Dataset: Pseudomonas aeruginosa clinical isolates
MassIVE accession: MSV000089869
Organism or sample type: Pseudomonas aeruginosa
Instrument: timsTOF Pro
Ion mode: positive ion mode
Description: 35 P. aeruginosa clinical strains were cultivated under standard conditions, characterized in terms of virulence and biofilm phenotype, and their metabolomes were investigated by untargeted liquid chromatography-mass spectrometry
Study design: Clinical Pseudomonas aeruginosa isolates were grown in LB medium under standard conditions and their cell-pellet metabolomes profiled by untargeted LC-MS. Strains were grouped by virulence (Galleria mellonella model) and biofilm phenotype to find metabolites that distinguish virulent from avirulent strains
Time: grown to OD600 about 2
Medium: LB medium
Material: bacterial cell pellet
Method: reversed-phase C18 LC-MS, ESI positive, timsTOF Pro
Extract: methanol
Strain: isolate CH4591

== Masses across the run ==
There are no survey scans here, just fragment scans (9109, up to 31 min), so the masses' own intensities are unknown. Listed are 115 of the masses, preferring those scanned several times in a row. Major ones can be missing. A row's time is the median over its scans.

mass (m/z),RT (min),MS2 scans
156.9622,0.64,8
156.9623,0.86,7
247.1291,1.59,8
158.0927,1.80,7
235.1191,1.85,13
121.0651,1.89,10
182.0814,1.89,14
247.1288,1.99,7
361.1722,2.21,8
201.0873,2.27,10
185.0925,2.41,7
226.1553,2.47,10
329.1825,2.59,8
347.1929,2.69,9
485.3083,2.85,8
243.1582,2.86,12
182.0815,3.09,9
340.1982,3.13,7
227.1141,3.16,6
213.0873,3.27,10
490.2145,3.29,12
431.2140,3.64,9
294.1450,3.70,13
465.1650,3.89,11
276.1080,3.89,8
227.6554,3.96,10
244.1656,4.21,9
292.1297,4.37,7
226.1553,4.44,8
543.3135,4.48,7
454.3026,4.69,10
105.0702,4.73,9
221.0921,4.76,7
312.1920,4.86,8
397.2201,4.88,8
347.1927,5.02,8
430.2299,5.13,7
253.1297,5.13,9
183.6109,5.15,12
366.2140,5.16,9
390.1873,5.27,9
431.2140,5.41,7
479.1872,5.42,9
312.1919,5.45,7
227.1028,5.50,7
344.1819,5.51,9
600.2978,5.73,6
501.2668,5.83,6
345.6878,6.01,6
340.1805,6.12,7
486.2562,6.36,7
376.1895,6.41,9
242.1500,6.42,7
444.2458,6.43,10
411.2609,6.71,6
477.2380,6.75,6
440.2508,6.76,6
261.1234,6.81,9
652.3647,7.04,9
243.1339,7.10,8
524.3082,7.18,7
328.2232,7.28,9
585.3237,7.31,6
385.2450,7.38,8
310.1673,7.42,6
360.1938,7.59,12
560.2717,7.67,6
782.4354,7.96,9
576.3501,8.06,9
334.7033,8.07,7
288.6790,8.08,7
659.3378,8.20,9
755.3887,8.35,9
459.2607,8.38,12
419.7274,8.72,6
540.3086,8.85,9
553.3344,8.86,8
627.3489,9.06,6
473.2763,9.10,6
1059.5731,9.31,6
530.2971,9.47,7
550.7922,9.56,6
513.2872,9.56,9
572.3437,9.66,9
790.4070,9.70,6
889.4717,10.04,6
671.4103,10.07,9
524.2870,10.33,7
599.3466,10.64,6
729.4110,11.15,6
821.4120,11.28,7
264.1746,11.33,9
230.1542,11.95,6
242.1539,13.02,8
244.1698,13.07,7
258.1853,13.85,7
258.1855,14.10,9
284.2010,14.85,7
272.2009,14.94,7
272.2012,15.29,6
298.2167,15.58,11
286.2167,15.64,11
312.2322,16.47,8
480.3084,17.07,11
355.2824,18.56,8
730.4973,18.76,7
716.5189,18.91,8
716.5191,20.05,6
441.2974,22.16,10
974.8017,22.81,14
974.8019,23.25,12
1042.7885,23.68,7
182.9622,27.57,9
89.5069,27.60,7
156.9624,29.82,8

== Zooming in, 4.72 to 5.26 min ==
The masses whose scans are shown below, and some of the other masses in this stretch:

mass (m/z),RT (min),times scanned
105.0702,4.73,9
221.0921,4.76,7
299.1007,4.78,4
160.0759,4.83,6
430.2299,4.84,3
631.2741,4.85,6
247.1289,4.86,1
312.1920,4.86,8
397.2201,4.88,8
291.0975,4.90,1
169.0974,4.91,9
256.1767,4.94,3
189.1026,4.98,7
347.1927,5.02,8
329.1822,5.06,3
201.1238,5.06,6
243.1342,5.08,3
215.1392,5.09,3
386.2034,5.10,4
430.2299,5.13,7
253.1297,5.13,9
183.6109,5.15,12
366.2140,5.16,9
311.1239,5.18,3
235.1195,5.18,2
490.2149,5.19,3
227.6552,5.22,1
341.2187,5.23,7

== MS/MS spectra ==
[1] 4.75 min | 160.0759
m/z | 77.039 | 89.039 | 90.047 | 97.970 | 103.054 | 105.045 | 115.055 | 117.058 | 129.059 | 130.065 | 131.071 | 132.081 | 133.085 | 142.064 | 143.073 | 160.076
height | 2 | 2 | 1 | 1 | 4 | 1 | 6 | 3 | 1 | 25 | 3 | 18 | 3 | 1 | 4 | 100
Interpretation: Composition C10H10NO+; not identified further. Likely class: Quinolines and derivatives. Possibly formed in the source.
Peak formulas, by exact mass: 77.039: C6H5+ loss of C4H5NO; 89.039: C7H5+ loss of C3H5NO; 103.054: C8H7+ loss of C2H3NO; 115.055: C9H7+ loss of CH3NO; 117.058: C8H7N+•; 130.065: C9H8N+ loss of CH2O; 132.081: C9H10N+ loss of CO; 143.073: C10H9N+•; 160.076: C10H10NO+ (precursor)

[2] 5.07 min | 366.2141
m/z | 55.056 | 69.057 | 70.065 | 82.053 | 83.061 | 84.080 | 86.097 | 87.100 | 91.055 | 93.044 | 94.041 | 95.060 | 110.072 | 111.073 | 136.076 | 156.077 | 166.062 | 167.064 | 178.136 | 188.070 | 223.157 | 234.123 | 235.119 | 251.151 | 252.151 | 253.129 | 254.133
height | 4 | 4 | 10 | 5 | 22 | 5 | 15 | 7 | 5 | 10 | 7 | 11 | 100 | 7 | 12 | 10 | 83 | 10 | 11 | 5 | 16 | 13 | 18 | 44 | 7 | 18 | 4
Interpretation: Tentatively CC(C)CC(N)C(=O)NC(Cc1cnc[nH]1)C(=O)N1CCCC1C(=O)O or a related isomer (C17H27N5O4, [M+H]+).
Peak formulas, by exact mass: 70.065: C4H8N+; 83.061: C4H7N2+; 84.080: C5H10N+; 86.097: C5H12N+; 91.055: C7H7+; 93.044: C5H5N2+; 95.060: C5H7N2+; 110.072: C5H8N3+; 136.076: C8H10NO+; 156.077: C6H10N3O2+; 166.062: C7H8N3O2+; 178.136: C12H18O+•; 188.070: C11H10NO2+; 223.157: C13H21NO2+•; 234.123: C12H16N3O2+; 235.119: C11H15N4O2+; 251.151: C12H19N4O2+; 252.151: C16H18N3+; 253.129: C11H17N4O3+
Possible structures for C17H27N5O4 [M+H]+ (probability): CC(C)CC(N)C(=O)NC(Cc1cnc[nH]1)C(=O)N1CCCC1C(=O)O (0.39); CCC(C)C(N)C(=O)NC(Cc1cnc[nH]1)C(=O)N1CCCC1C(=O)O (0.17); not listed (0.44)

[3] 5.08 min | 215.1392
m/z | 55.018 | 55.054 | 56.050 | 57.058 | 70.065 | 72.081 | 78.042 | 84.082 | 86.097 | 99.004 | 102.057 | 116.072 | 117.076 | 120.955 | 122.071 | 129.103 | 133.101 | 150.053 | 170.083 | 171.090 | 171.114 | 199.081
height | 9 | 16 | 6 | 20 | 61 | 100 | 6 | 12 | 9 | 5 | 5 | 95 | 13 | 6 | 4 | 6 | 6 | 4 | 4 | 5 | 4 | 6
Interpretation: Likely Valylproline, CC(C)C(N)C(=O)N1CCCC1C(=O)O or a close isomer (C10H18N2O3, [M+H]+). Likely class: Carboxylic acids and derivatives.
Peak formulas, by exact mass: 55.018: C3H3O+; 55.054: C4H7+; 56.050: C3H6N+; 70.065: C4H8N+; 72.081: C4H10N+; 86.097: C5H12N+; 116.072: C5H10NO2+ loss of C5H9NO; 129.103: C6H13N2O+ loss of C4H6O2

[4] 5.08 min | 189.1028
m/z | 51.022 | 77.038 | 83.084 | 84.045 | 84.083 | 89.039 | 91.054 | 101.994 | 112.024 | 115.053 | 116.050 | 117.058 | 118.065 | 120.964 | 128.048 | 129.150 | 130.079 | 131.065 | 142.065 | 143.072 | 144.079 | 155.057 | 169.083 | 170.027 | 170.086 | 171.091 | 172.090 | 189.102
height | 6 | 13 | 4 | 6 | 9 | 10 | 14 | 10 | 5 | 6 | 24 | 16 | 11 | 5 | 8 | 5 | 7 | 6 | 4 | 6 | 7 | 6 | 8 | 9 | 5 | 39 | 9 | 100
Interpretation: C11H13N2O+; most likely C11H12N2O as [M+H]+. No structure assigned.
Peak formulas, by exact mass: 77.038: C6H5+; 84.045: C4H6NO+; 89.039: C7H5+; 91.054: C7H7+ loss of C4H6N2O; 115.053: C9H7+ loss of C2H6N2O; 116.050: C8H6N+ loss of C3H7NO; 117.058: C8H7N+•; 118.065: C8H8N+ loss of C3H5NO; 130.079: C10H10+•; 142.065: C10H8N+ loss of CH5NO; 171.091: C11H11N2+ loss of H2O; 189.102: C11H13N2O+ (precursor)

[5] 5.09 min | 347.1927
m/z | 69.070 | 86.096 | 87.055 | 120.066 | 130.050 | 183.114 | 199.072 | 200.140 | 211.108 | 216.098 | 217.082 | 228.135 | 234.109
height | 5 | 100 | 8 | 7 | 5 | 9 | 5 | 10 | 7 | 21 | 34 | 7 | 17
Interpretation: Tentatively Ile-Asn-Thr, CCC(C)C(N)C(=O)NC(CC(N)=O)C(=O)NC(C(=O)O)C(C)O or a related isomer (C14H26N4O6, [M+H]+). Likely class: Polypeptides.
Peak formulas, by exact mass: 69.070: C5H9+; 86.096: C5H12N+; 87.055: C3H7N2O+; 120.066: C4H10NO3+; 130.050: C5H8NO3+; 183.114: C9H15N2O2+; 199.072: C8H11N2O4+; 200.140: C9H18N3O2+; 211.108: C10H15N2O3+; 216.098: C8H14N3O4+; 217.082: C8H13N2O5+; 228.135: C10H18N3O3+; 234.109: C8H16N3O5+
Possible structures for C14H26N4O6 [M+H]+ (probability): Ile-Asn-Thr, CCC(C)C(N)C(=O)NC(CC(N)=O)C(=O)NC(C(=O)O)C(C)O (0.42); Leu-Asn-Thr, CC(C)CC(N)C(=O)NC(CC(N)=O)C(=O)NC(C(=O)O)C(C)O (0.07); not listed (0.51)

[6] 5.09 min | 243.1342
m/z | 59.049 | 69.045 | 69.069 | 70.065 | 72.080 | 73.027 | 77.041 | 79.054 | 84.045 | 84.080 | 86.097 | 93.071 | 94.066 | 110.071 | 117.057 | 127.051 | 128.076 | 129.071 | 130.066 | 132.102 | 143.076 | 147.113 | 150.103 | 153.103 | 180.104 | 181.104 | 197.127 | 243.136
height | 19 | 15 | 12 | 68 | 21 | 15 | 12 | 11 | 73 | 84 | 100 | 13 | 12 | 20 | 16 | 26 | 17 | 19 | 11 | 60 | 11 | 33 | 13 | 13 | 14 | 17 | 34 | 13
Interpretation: C11H19N2O4+; most likely C11H18N2O4 as [M+H]+. No structure assigned. Likely class: Carboxylic acids and derivatives.
Peak formulas, by exact mass: 59.049: C3H7O+; 69.045: C3H5N2+; 70.065: C4H8N+; 72.080: C4H10N+; 79.054: C6H7+; 84.045: C4H6NO+; 84.080: C5H10N+; 86.097: C5H12N+; 117.057: C8H7N+•; 129.071: C10H9+; 130.066: C9H8N+; 132.102: C6H14NO2+; 147.113: C6H15N2O2+ loss of C5H4O2; 153.103: C8H13N2O+ loss of C3H6O3; 243.136: C11H19N2O4+ (precursor)
Possible structures for C11H18N2O4 [M+H]+ (probability): Pyroglutamylleucine, CC(C)CC(NC(=O)C1CCC(=O)N1)C(=O)O (0.11); PyroglutamylIsoleucine, CCC(C)C(NC(=O)C1CCC(=O)N1)C(=O)O (0.06); CC1OC(=O)C(C(C)C)N(C)C(=O)CNC1=O (in silico) (0.05); not listed (0.78)

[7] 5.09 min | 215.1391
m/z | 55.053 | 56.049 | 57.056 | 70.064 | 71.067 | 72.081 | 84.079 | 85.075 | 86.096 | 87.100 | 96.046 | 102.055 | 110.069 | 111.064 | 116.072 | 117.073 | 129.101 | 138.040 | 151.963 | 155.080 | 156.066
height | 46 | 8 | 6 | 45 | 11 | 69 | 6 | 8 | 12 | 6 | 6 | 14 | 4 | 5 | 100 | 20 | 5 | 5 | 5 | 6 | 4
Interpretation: C10H19N2O3+; most likely C10H18N2O3 as [M+H]+. No structure assigned. Likely class: Carboxylic acids and derivatives. This scan alone may not settle the call.
Peak formulas, by exact mass: 56.049: C3H6N+; 72.081: C4H10N+; 85.075: C4H9N2+; 86.096: C5H12N+; 102.055: C4H8NO2+; 116.072: C5H10NO2+ loss of C5H9NO; 129.101: C6H13N2O+ loss of C4H6O2; 156.066: C7H10NO3+ loss of C3H9N

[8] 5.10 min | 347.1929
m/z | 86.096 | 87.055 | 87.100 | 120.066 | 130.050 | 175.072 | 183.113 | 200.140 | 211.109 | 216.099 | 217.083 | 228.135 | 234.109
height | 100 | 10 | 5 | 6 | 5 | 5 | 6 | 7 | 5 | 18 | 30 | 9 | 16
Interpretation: Tentatively Ile-Asn-Thr, CCC(C)C(N)C(=O)NC(CC(N)=O)C(=O)NC(C(=O)O)C(C)O or a related isomer (C14H26N4O6, [M+H]+). Likely class: Polypeptides.
Peak formulas, by exact mass: 86.096: C5H12N+; 87.055: C3H7N2O+; 120.066: C4H10NO3+; 130.050: C5H8NO3+; 175.072: C6H11N2O4+; 183.113: C9H15N2O2+; 200.140: C9H18N3O2+; 211.109: C10H15N2O3+; 216.099: C8H14N3O4+; 217.083: C8H13N2O5+; 228.135: C10H18N3O3+; 234.109: C8H16N3O5+
Possible structures for C14H26N4O6 [M+H]+ (probability): Ile-Asn-Thr, CCC(C)C(N)C(=O)NC(CC(N)=O)C(=O)NC(C(=O)O)C(C)O (0.42); Leu-Asn-Thr, CC(C)CC(N)C(=O)NC(CC(N)=O)C(=O)NC(C(=O)O)C(C)O (0.07); not listed (0.51)

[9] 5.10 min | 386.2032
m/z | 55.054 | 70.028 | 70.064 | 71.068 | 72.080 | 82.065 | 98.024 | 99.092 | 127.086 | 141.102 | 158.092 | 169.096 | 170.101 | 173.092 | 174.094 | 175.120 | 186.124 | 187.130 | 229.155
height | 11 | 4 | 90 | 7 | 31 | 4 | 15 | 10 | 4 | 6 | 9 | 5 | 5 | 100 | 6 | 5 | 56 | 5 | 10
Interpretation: C16H28N5O6+; most likely C16H27N5O6 as [M+H]+. No structure assigned.
Peak formulas, by exact mass: 55.054: C4H7+; 70.064: C4H8N+; 72.080: C4H10N+; 82.065: C5H8N+; 98.024: C4H4NO2+; 99.092: C5H11N2+; 141.102: C7H13N2O+; 158.092: C6H12N3O2+; 173.092: C7H13N2O3+; 175.120: C6H15N4O2+; 186.124: C8H16N3O2+; 229.155: C11H21N2O3+
Possible structures for C16H27N5O6 [M+H]+ (probability): CC(C)C(NC(=O)C(N)CC(N)=O)C(=O)N1CCCC1C(=O)NCC(=O)O (in silico) (0.22); not listed (0.78)

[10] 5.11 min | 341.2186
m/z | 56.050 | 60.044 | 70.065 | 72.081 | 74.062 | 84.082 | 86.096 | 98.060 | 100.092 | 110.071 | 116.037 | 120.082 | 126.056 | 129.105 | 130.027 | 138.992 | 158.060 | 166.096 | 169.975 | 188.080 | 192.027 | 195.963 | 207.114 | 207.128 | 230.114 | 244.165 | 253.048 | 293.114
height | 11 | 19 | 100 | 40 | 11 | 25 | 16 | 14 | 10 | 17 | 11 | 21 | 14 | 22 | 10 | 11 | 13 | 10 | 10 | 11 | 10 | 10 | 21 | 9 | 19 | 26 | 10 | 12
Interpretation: Tentative composition C16H29N4O4+.
Peak formulas, by exact mass: 56.050: C3H6N+; 60.044: C2H6NO+; 70.065: C4H8N+; 72.081: C4H10N+; 86.096: C5H12N+; 98.060: C5H8NO+; 110.071: C5H8N3+; 116.037: C7H4N2+•; 120.082: C8H10N+; 126.056: C6H8NO2+; 158.060: C10H8NO+; 207.114: C11H15N2O2+; 230.114: C9H16N3O4+

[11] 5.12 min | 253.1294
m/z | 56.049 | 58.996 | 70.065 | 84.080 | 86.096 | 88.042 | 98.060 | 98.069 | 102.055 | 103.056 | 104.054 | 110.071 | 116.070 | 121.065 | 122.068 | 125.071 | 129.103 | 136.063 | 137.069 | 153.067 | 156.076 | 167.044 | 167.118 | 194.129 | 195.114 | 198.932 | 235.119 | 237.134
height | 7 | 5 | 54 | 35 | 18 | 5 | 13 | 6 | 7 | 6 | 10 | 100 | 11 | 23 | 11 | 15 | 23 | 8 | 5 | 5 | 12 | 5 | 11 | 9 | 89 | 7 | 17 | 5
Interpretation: Tentatively Histidylproline, NC(Cc1c[nH]cn1)C(=O)N1CCCC1C(=O)O or a related isomer (C11H16N4O3, [M+H]+). Likely class: Carboxylic acids and derivatives.
Peak formulas, by exact mass: 56.049: C3H6N+; 70.065: C4H8N+; 84.080: C5H10N+; 86.096: C5H12N+; 98.060: C5H8NO+; 102.055: C4H8NO2+; 110.071: C5H8N3+; 116.070: C5H10NO2+; 121.065: C8H9O+; 125.071: C6H9N2O+; 129.103: C6H13N2O+; 153.067: C7H9N2O2+; 156.076: C6H10N3O2+ loss of C5H7NO; 167.118: C9H15N2O+ loss of C2H2N2O2; 194.129: C10H16N3O+ loss of CHNO2; 195.114: C10H15N2O2+ loss of CH2N2O; 235.119: C11H15N4O2+ loss of H2O
Possible structures for C11H16N4O3 [M+H]+ (probability): Histidylproline, NC(Cc1c[nH]cn1)C(=O)N1CCCC1C(=O)O (0.47); not listed (0.53)

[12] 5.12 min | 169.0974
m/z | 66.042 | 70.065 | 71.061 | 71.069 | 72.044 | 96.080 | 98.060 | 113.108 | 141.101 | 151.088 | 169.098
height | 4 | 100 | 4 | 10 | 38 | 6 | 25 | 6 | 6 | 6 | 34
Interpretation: [M+H]+ of C8H12N2O2; best candidate, uncertain: Cyclo(-Ala-Pro), CC1N=C(O)C2CCCN2C1=O. Likely class: Carboxylic acids and derivatives.
Peak formulas, by exact mass: 70.065: C4H8N+ loss of C4H5NO2; 71.061: C3H7N2+ loss of C5H6O2; 72.044: C3H6NO+ loss of C5H7NO; 96.080: C6H10N+ loss of C2H3NO2; 98.060: C5H8NO+ loss of C3H5NO; 113.108: C6H13N2+ loss of C2O2; 151.088: C8H11N2O+ loss of H2O; 169.098: C8H13N2O2+ (precursor)
Possible structures for C8H12N2O2 [M+H]+ (probability): Cyclo(-Ala-Pro), CC1N=C(O)C2CCCN2C1=O (0.69); not listed (0.31)

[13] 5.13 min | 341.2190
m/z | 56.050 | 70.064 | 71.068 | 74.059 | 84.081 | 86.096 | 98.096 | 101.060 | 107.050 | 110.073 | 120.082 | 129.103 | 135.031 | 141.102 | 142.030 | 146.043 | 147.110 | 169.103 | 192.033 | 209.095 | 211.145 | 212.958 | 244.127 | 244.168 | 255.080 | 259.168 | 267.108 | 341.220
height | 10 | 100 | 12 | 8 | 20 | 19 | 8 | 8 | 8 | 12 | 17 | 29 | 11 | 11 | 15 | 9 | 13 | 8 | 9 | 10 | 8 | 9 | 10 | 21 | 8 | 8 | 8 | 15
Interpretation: Tentative composition C16H29N4O4+.
Peak formulas, by exact mass: 56.050: C3H6N+; 70.064: C4H8N+; 74.059: C3H8NO+; 84.081: C5H10N+; 86.096: C5H12N+; 101.060: C5H9O2+; 107.050: C7H7O+; 120.082: C8H10N+; 129.103: C6H13N2O+; 135.031: C5H3N4O+; 141.102: C7H13N2O+; 209.095: C13H11N3+•; 211.145: C11H19N2O2+; 341.220: C16H29N4O4+ (precursor)
Possible structures for C16H28N4O4 [M+H]+ (probability): Lys-Pro-Pro, NCCCCC(N)C(=O)N1CCCC1C(=O)N1CCCC1C(=O)O (0.06); prolylprolyllysine, NCCCCC(NC(=O)C1CCCN1C(=O)C1CCCN1)C(=O)O (0.04); Pro-Lys-Pro, NCCCCC(NC(=O)C1CCCN1)C(=O)N1CCCC1C(=O)O (0.04); not listed (0.86)

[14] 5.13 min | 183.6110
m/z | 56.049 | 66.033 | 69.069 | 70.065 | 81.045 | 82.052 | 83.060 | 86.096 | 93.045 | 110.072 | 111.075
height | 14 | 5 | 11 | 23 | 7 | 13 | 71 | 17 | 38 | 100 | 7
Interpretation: Not annotated.

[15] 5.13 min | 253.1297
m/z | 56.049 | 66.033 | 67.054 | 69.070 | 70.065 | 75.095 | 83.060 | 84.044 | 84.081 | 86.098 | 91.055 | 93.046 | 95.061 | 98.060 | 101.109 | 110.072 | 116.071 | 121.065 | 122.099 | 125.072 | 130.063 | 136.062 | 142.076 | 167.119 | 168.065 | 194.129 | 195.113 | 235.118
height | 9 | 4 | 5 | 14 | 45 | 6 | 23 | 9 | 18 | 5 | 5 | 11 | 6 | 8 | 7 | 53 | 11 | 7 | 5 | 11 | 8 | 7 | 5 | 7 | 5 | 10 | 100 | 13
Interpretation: Tentatively Histidylproline, NC(Cc1c[nH]cn1)C(=O)N1CCCC1C(=O)O or a related isomer (C11H16N4O3, [M+H]+). Likely class: Carboxylic acids and derivatives.
Peak formulas, by exact mass: 56.049: C3H6N+; 66.033: C4H4N+; 67.054: C5H7+; 69.070: C5H9+; 70.065: C4H8N+; 83.060: C4H7N2+; 84.044: C4H6NO+; 84.081: C5H10N+; 95.061: C5H7N2+; 98.060: C5H8NO+; 110.072: C5H8N3+; 116.071: C5H10NO2+; 121.065: C8H9O+; 168.065: C8H10NO3+ loss of C3H7N3; 194.129: C10H16N3O+ loss of CHNO2; 195.113: C10H15N2O2+ loss of CH2N2O
Possible structures for C11H16N4O3 [M+H]+ (probability): Histidylproline, NC(Cc1c[nH]cn1)C(=O)N1CCCC1C(=O)O (0.47); not listed (0.53)

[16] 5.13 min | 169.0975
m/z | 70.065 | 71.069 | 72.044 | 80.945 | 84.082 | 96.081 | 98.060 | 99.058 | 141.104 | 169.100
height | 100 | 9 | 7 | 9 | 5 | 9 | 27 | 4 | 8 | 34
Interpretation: [M+H]+ of C8H12N2O2; best candidate, uncertain: Cyclo(-Ala-Pro), CC1N=C(O)C2CCCN2C1=O. Likely class: Carboxylic acids and derivatives.
Peak formulas, by exact mass: 70.065: C4H8N+ loss of C4H5NO2; 72.044: C3H6NO+ loss of C5H7NO; 84.082: C5H10N+ loss of C3H3NO2; 96.081: C6H10N+ loss of C2H3NO2; 98.060: C5H8NO+ loss of C3H5NO
Possible structures for C8H12N2O2 [M+H]+ (probability): Cyclo(-Ala-Pro), CC1N=C(O)C2CCCN2C1=O (0.69); not listed (0.31)

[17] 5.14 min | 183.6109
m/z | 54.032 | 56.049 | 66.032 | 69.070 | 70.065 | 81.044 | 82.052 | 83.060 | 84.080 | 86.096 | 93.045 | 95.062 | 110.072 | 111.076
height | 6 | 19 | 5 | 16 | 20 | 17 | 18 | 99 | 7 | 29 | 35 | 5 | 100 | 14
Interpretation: No annotation.

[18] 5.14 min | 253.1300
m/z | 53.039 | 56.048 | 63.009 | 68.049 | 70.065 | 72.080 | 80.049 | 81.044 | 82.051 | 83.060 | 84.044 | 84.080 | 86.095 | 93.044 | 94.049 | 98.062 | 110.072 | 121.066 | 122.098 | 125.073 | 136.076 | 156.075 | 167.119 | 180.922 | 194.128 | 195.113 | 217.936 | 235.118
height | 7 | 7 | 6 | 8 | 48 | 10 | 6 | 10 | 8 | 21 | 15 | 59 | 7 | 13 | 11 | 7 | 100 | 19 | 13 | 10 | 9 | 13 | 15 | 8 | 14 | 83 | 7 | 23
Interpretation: C11H17N4O3+; most likely C11H16N4O3 as [M+H]+. No structure assigned. Likely class: Carboxylic acids and derivatives. This scan alone may not settle the call.
Peak formulas, by exact mass: 53.039: C4H5+; 70.065: C4H8N+; 72.080: C4H10N+; 80.049: C5H6N+; 83.060: C4H7N2+; 84.044: C4H6NO+; 84.080: C5H10N+; 93.044: C5H5N2+; 110.072: C5H8N3+; 136.076: C8H10NO+; 195.113: C10H15N2O2+ loss of CH2N2O
Possible structures for C11H16N4O3 [M+H]+ (probability): Histidylproline, NC(Cc1c[nH]cn1)C(=O)N1CCCC1C(=O)O (0.15); Pro-His, O=C(O)C(Cc1cnc[nH]1)NC(=O)C1CCCN1 (0.05); not listed (0.80)

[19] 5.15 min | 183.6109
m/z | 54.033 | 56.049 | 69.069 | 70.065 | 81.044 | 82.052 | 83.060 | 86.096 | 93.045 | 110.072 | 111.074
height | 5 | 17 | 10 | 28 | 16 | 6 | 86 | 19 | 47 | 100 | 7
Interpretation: No confident match or formula.

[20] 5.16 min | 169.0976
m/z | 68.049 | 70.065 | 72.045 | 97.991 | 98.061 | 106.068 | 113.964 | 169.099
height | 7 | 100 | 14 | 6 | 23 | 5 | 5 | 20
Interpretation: [M+H]+ of C8H12N2O2; best candidate, uncertain: Cyclo(-Ala-Pro), CC1N=C(O)C2CCCN2C1=O. Likely class: Carboxylic acids and derivatives.
Peak formulas, by exact mass: 68.049: C4H6N+; 70.065: C4H8N+ loss of C4H5NO2; 72.045: C3H6NO+ loss of C5H7NO; 98.061: C5H8NO+ loss of C3H5NO; 169.099: C8H13N2O2+ (precursor)
Possible structures for C8H12N2O2 [M+H]+ (probability): Cyclo(-Ala-Pro), CC1N=C(O)C2CCCN2C1=O (0.69); not listed (0.31)

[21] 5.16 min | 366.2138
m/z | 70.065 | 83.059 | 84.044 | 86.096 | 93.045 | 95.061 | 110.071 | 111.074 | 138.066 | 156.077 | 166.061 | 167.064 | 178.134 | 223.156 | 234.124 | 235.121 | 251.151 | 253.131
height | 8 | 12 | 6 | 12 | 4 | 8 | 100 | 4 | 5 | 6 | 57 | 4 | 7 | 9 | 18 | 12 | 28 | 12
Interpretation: Tentatively CC(C)CC(N)C(=O)NC(Cc1cnc[nH]1)C(=O)N1CCCC1C(=O)O or a related isomer (C17H27N5O4, [M+H]+).
Peak formulas, by exact mass: 70.065: C4H8N+; 84.044: C4H6NO+; 86.096: C5H12N+; 93.045: C5H5N2+; 95.061: C5H7N2+; 110.071: C5H8N3+; 138.066: C6H8N3O+; 156.077: C6H10N3O2+; 166.061: C7H8N3O2+; 178.134: C10H16N3+; 223.156: C11H19N4O+; 234.124: C12H16N3O2+; 235.121: C13H17NO3+•; 251.151: C12H19N4O2+; 253.131: C11H17N4O3+
Possible structures for C17H27N5O4 [M+H]+ (probability): CC(C)CC(N)C(=O)NC(Cc1cnc[nH]1)C(=O)N1CCCC1C(=O)O (0.39); CCC(C)C(N)C(=O)NC(Cc1cnc[nH]1)C(=O)N1CCCC1C(=O)O (0.17); not listed (0.44)

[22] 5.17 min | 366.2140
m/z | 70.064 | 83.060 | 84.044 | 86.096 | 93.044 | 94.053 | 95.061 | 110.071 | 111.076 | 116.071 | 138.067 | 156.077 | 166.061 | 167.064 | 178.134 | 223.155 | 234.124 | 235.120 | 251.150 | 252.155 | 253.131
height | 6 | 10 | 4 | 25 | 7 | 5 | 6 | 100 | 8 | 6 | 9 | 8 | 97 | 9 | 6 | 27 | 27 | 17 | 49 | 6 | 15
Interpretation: Tentatively CC(C)CC(N)C(=O)NC(Cc1cnc[nH]1)C(=O)N1CCCC1C(=O)O or a related isomer (C17H27N5O4, [M+H]+).
Peak formulas, by exact mass: 70.064: C4H8N+; 83.060: C4H7N2+; 84.044: C4H6NO+; 86.096: C5H12N+; 93.044: C5H5N2+; 95.061: C5H7N2+; 110.071: C5H8N3+; 116.071: C5H10NO2+; 138.067: C6H8N3O+; 156.077: C6H10N3O2+; 166.061: C7H8N3O2+; 178.134: C10H16N3+; 223.155: C11H19N4O+; 234.124: C12H16N3O2+; 235.120: C11H15N4O2+; 251.150: C12H19N4O2+
Possible structures for C17H27N5O4 [M+H]+ (probability): CC(C)CC(N)C(=O)NC(Cc1cnc[nH]1)C(=O)N1CCCC1C(=O)O (0.39); CCC(C)C(N)C(=O)NC(Cc1cnc[nH]1)C(=O)N1CCCC1C(=O)O (0.17); not listed (0.44)

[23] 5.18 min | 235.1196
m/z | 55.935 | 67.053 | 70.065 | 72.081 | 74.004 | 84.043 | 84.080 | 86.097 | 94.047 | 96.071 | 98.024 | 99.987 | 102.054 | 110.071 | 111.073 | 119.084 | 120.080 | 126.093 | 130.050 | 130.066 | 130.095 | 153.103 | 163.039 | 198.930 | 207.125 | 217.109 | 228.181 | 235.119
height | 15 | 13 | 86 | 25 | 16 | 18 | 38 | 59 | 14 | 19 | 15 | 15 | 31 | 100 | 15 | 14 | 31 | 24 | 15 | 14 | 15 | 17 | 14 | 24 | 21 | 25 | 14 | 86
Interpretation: Elutes with scan 11, and together they fit one molecule, C11H16N4O3, as [M+H]+ there and [M+H-H2O]+ here. Without that clue: [M+H]+ of C11H14N4O2; best candidate, uncertain: Cyclo(his-pro), O=C1C(Cc2cnc[nH]2)N=C(O)C2CCCN12.
Peak formulas, by exact mass: 70.065: C4H8N+; 72.081: C4H10N+; 84.080: C5H10N+; 86.097: C5H12N+; 98.024: C4H4NO2+; 110.071: C5H8N3+; 120.080: C8H10N+; 153.103: C8H13N2O+ loss of C3H2N2O; 207.125: C10H15N4O+ loss of CO; 217.109: C11H13N4O+ loss of H2O; 235.119: C11H15N4O2+ (precursor)
Possible structures for C11H14N4O2 [M+H]+ (probability): Cyclo(his-pro), O=C1C(Cc2cnc[nH]2)N=C(O)C2CCCN12 (0.58); not listed (0.42)

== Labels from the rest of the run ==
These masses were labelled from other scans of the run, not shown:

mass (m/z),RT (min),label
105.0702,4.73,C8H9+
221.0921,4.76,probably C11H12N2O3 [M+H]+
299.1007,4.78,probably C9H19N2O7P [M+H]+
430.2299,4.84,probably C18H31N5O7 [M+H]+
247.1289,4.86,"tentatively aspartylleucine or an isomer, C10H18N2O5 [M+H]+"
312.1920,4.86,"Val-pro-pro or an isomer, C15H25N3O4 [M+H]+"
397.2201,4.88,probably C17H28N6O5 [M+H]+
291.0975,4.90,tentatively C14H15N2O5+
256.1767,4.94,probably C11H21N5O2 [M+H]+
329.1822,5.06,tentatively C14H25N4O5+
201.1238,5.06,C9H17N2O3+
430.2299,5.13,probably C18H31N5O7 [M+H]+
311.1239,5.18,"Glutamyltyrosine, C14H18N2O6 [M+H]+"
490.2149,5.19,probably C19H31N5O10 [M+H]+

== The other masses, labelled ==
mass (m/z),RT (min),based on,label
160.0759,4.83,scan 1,C10H10NO+
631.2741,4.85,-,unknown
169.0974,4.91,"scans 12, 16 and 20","tentatively Cyclo(-Ala-Pro), C8H12N2O2 [M+H]+"
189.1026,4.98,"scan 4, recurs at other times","probably C11H12N2O [M+H]+ (perhaps background, or a peak's tail)"
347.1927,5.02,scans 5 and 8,"tentatively Ile-Asn-Thr or an isomer, C14H26N4O6 [M+H]+"
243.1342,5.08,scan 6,probably C11H18N2O4 [M+H]+
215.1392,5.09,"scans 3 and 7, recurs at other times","likely Valylproline or an isomer, C10H18N2O3 [M+H]+ (perhaps background, or a peak's tail)"
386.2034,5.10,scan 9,probably C16H27N5O6 [M+H]+
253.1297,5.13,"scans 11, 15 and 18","tentatively Histidylproline or an isomer, C11H16N4O3 [M+H]+"
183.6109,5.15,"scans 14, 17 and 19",unknown
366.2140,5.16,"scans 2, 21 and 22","tentatively CC(C)CC(N)C(=O)NC(Cc1cnc[nH]1)C(=O)N1CCCC1C(=O)O or an isomer, C17H27N5O4 [M+H]+"
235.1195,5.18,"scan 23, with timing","tentatively Cyclo(his-pro), C11H14N4O2 [M+H]+, though it may just be [M+H-H2O]+ of the molecule that gives 253.1297 (tentatively Histidylproline or an isomer)"
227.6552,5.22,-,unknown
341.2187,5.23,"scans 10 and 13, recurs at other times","tentatively C16H29N4O4+ (perhaps background, or a peak's tail)"